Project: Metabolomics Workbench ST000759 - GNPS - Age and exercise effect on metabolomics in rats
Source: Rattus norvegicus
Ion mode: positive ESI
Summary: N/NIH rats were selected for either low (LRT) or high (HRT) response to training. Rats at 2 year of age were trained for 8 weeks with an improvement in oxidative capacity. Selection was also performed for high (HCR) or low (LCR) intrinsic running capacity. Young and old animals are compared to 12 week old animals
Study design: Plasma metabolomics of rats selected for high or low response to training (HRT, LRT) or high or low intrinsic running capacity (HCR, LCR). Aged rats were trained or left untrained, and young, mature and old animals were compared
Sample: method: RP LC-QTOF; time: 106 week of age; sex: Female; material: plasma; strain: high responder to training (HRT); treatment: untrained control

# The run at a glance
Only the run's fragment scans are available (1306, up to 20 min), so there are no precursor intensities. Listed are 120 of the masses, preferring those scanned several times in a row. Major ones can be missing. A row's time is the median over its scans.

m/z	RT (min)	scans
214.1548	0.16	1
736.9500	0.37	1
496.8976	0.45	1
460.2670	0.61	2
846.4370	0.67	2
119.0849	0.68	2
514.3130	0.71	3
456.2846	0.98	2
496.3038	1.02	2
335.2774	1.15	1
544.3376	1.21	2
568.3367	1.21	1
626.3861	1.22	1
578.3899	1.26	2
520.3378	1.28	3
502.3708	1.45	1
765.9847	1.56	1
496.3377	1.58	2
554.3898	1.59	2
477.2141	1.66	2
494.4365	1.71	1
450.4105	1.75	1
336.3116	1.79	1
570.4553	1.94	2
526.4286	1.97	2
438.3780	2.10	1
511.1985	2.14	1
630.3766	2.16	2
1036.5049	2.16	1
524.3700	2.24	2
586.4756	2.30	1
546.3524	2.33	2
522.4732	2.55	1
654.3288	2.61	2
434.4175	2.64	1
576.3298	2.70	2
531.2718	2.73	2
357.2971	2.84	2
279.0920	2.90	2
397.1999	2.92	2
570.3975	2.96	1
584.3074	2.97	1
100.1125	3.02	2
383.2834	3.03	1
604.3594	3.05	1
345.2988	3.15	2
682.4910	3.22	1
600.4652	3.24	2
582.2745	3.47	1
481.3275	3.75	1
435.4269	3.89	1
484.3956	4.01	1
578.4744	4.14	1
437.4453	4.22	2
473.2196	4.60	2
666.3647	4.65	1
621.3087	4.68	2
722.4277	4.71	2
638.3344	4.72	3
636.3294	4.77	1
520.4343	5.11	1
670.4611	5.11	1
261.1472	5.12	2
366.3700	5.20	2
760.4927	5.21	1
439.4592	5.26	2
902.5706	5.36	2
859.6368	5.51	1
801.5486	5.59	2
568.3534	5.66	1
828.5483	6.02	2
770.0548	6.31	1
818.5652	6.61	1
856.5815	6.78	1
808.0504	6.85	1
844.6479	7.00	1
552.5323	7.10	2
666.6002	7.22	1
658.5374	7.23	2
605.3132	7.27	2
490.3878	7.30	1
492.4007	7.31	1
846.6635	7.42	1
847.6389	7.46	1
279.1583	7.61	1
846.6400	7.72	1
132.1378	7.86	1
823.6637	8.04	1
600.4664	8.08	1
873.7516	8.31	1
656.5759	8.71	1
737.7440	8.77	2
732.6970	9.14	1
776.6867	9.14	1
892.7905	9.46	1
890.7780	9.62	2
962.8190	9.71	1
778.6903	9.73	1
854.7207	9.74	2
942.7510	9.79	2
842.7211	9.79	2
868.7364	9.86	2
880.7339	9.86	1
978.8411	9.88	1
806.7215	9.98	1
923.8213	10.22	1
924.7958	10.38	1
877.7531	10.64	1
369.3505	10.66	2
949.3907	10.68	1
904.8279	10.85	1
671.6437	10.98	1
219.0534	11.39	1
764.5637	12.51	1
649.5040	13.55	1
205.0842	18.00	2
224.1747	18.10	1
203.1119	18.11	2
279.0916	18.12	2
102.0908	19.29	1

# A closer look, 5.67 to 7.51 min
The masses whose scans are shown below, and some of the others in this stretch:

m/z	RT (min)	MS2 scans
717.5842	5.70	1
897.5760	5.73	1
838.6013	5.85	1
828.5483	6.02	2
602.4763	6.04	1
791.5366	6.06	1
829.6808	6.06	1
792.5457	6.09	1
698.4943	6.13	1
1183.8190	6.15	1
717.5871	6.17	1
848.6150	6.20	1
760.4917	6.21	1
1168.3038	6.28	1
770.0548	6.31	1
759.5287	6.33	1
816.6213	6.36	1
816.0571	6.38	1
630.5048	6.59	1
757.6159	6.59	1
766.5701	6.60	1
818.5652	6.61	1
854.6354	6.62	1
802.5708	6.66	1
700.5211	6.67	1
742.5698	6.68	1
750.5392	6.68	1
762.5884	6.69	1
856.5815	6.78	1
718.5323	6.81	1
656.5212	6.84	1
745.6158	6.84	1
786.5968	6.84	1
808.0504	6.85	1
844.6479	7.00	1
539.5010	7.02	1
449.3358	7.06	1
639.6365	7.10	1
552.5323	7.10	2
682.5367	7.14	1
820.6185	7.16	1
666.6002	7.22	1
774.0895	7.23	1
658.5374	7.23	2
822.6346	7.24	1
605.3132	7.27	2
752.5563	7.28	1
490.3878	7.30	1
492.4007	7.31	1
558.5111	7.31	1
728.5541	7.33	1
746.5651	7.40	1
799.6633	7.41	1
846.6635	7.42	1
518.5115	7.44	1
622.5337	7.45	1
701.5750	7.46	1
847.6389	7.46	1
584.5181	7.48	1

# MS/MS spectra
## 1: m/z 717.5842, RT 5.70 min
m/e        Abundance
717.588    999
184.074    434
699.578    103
[M+H]+ of SM 35:1;O2, C40H81N2O6P. Confidence 0.98.
Peak formulas, by exact mass:
- 184.074 = C5H15NO4P+
- 699.578 = C40H80N2O5P+ (loss of H2O)
- 717.588 = C40H82N2O6P+ precursor

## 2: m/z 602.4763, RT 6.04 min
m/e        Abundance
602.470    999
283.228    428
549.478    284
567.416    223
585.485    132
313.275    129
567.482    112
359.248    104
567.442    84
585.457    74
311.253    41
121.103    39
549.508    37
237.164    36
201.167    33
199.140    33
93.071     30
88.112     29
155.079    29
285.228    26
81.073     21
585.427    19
Neutral losses: H2O + NH3 to 567.442. Low-mass fragments fit 88.112 C5H14N+. No formula scored well. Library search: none.

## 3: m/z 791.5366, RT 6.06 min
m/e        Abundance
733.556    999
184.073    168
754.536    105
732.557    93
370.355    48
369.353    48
Tentative composition C43H78NNaO8P+. What was isolated is the M+1 isotope of that ion.

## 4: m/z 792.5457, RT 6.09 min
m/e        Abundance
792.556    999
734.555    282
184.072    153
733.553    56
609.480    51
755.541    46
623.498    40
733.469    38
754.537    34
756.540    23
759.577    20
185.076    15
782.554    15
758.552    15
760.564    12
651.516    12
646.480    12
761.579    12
Tentative composition C45H79NO8P+.

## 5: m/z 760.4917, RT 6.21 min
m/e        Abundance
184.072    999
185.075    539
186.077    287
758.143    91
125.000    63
Level 4: C43H71NO8P+.
Peak formulas, by exact mass:
- 125.000 = C2H6O4P+

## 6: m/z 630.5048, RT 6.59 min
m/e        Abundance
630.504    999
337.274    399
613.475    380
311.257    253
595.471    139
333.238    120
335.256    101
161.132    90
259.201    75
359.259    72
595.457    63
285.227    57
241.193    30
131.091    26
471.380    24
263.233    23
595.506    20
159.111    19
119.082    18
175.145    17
Formula only (level 4): ion C39H68NO5+; adduct uncertain.
Peak formulas, by exact mass:
- 161.132 = C12H17+
- 311.257 = C19H35O3+
- 337.274 = C21H37O3+
- 359.259 = C23H35O3+
- 595.471 = C39H63O4+ (loss of H2O + NH3)
- 630.504 = C39H68NO5+ precursor

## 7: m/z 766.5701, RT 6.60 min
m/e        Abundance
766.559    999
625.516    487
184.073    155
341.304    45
Composition C44H81NO7P+; not identified further. Confidence 0.99.
Peak formulas, by exact mass:
- 184.073 = C5H15NO4P+
- 341.304 = C21H41O3+

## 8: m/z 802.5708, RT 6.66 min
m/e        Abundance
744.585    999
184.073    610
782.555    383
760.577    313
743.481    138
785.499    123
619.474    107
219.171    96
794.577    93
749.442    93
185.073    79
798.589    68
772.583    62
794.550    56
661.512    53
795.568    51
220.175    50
Precursor ion composition C47H81NO7P+; no structure assigned.
Peak formulas, by exact mass:
- 184.073 = C5H15NO4P+
- 744.585 = C46H81O5P+•
- 760.577 = C46H81O6P+•

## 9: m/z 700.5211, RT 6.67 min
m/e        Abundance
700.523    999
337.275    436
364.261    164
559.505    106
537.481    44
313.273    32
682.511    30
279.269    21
Tentative: PE O-34:3 (C39H74NO7P, [M+H]+).
Peak formulas, by exact mass:
- 279.269 = C19H35O+
- 313.273 = C19H37O3+
- 337.275 = C21H37O3+
- 364.261 = C18H39NO4P+
- 700.523 = C39H75NO7P+ precursor

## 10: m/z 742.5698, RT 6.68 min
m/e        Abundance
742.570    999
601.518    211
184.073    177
Lipid: PC O-34:3 (C42H80NO7P, [M+H]+).
Peak formulas, by exact mass:
- 184.073 = C5H15NO4P+
- 601.518 = C39H69O4+
- 742.570 = C42H81NO7P+ precursor

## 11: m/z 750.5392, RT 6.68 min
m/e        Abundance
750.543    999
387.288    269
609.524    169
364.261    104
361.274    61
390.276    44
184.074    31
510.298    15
Composition C43H77NO7P+; not identified further. Confidence 1.00.
Peak formulas, by exact mass:
- 184.074 = C5H15NO4P+
- 361.274 = C23H37O3+
- 364.261 = C18H39NO4P+
- 387.288 = C25H39O3+
- 390.276 = C20H41NO4P+
- 510.298 = C27H45NO6P+
- 750.543 = C43H77NO7P+ precursor

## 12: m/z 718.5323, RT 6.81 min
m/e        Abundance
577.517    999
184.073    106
Composition C39H77NO8P+; not identified further. Confidence 0.99.
Peak formulas, by exact mass:
- 184.073 = C5H15NO4P+
- 577.517 = C37H69O4+

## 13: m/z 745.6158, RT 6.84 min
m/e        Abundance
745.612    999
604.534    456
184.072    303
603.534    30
[M+H]+ of SM 37:1;O2, C42H85N2O6P (rule-based lipid annotation).

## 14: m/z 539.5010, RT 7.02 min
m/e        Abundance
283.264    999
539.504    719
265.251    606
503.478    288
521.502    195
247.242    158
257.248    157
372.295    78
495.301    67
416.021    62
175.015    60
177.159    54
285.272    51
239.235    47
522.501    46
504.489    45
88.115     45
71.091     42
Composition C34H67O4+; not identified further. Confidence 0.98. Likely class: Fatty Acyls.
Peak formulas, by exact mass:
- 247.242 = C18H31+
- 257.248 = C16H33O2+
- 283.264 = C18H35O2+
- 539.504 = C34H67O4+ precursor

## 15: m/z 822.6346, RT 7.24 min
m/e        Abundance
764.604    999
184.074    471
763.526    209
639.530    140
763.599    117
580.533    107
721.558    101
Tentative composition C48H89NO7P+.

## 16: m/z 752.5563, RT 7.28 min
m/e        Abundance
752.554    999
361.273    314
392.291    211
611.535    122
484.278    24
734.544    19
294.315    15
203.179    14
Tentative: PE O-38:5 (C43H78NO7P, [M+H]+).
Peak formulas, by exact mass:
- 203.179 = C15H23+
- 294.315 = C20H40N+
- 361.273 = C23H37O3+
- 392.291 = C20H43NO4P+
- 752.554 = C43H79NO7P+ precursor

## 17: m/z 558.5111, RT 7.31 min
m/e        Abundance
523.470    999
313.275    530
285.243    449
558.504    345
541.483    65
Tentative composition C33H68NO5+.
Peak formulas, by exact mass:
- 285.243 = C17H33O3+
- 313.275 = C19H37O3+
- 523.470 = C33H63O4+ (loss of H2O + NH3)
- 541.483 = C33H65O5+ (loss of NH3)
- 558.504 = C33H68NO5+ precursor

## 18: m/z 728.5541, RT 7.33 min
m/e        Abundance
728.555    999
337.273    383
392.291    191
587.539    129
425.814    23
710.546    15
C41H78NO7P, [M+H]+: PE O-36:3 or an isomer (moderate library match).
Peak formulas, by exact mass:
- 337.273 = C21H37O3+
- 392.291 = C24H40O4+•
- 587.539 = C39H71O3+
- 710.546 = C41H77NO6P+ (loss of H2O)
- 728.555 = C41H79NO7P+ precursor

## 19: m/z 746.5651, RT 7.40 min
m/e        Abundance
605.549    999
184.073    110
Composition C41H81NO8P+; not identified further. Confidence 1.00. Likely class: Glycerophospholipids.
Peak formulas, by exact mass:
- 184.073 = C5H15NO4P+
- 605.549 = C39H73O4+

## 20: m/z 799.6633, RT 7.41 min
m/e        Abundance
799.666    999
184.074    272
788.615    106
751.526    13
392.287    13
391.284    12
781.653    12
Lipid: SM 41:2;O2 (C46H91N2O6P, [M+H]+). Only the total of carbons and double bonds is known.
Peak formulas, by exact mass:
- 184.074 = C5H15NO4P+
- 799.666 = C46H92N2O6P+ precursor

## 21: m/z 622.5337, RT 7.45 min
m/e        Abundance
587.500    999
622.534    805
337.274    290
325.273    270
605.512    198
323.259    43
Neutral losses: NH3 to 605.512, H2O + NH3 to 587.500. No formula scored well. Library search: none.

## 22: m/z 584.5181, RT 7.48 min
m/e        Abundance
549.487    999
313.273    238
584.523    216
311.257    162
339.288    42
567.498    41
Likely formula C35H66O5 ([M+NH4]+, ion C35H70NO5+). Confidence 1.00.
Peak formulas, by exact mass:
- 311.257 = C19H35O3+
- 313.273 = C19H37O3+
- 339.288 = C21H39O3+
- 549.487 = C35H65O4+ (loss of H2O + NH3)
- 567.498 = C35H67O5+ (loss of NH3)
- 584.523 = C35H70NO5+ precursor

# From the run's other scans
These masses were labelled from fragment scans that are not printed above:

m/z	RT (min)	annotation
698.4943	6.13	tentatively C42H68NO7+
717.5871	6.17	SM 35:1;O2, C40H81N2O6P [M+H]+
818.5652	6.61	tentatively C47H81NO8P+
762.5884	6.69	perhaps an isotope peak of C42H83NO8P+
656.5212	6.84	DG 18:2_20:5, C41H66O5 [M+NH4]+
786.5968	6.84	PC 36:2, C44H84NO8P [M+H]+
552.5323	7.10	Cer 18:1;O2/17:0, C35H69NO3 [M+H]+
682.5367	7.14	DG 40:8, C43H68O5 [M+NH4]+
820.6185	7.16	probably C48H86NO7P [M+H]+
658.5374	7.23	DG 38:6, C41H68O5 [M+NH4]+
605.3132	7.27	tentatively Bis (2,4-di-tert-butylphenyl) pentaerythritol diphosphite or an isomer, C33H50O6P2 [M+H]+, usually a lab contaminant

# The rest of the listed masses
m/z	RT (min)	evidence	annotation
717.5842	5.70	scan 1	SM 35:1;O2, C40H81N2O6P [M+H]+
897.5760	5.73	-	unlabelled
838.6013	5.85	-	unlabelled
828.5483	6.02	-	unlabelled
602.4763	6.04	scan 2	unlabelled
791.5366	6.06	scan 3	perhaps an isotope peak of C43H78NNaO8P+
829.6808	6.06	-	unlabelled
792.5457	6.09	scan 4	tentatively C45H79NO8P+
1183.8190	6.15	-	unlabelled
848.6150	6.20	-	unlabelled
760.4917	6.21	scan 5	C43H71NO8P+
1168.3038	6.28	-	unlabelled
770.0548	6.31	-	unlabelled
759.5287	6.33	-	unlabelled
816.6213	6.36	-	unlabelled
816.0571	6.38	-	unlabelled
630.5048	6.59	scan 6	C39H68NO5+
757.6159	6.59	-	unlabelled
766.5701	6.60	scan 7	C44H81NO7P+
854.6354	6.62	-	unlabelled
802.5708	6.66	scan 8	C47H81NO7P+
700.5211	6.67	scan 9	tentatively PE O-34:3 or an isomer, C39H74NO7P [M+H]+
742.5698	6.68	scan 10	PC O-34:3, C42H80NO7P [M+H]+
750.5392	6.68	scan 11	C43H77NO7P+
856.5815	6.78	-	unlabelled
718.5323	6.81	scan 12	C39H77NO8P+
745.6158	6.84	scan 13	SM 37:1;O2, C42H85N2O6P [M+H]+
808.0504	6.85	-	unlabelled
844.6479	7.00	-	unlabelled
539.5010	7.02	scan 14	C34H67O4+
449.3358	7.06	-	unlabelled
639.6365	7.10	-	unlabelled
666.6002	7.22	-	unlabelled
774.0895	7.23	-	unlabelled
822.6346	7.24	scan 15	tentatively C48H89NO7P+
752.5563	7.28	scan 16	tentatively PE O-38:5 or an isomer, C43H78NO7P [M+H]+
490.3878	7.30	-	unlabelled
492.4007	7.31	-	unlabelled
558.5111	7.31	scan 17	tentatively C33H68NO5+
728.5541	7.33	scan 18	tentatively PE O-36:3 or an isomer, C41H78NO7P [M+H]+
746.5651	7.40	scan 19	C41H81NO8P+
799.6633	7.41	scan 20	SM 41:2;O2, C46H91N2O6P [M+H]+
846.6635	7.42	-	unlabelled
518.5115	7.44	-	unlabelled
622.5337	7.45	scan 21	unlabelled
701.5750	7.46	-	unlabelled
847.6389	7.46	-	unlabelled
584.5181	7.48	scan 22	probably C35H66O5 [M+NH4]+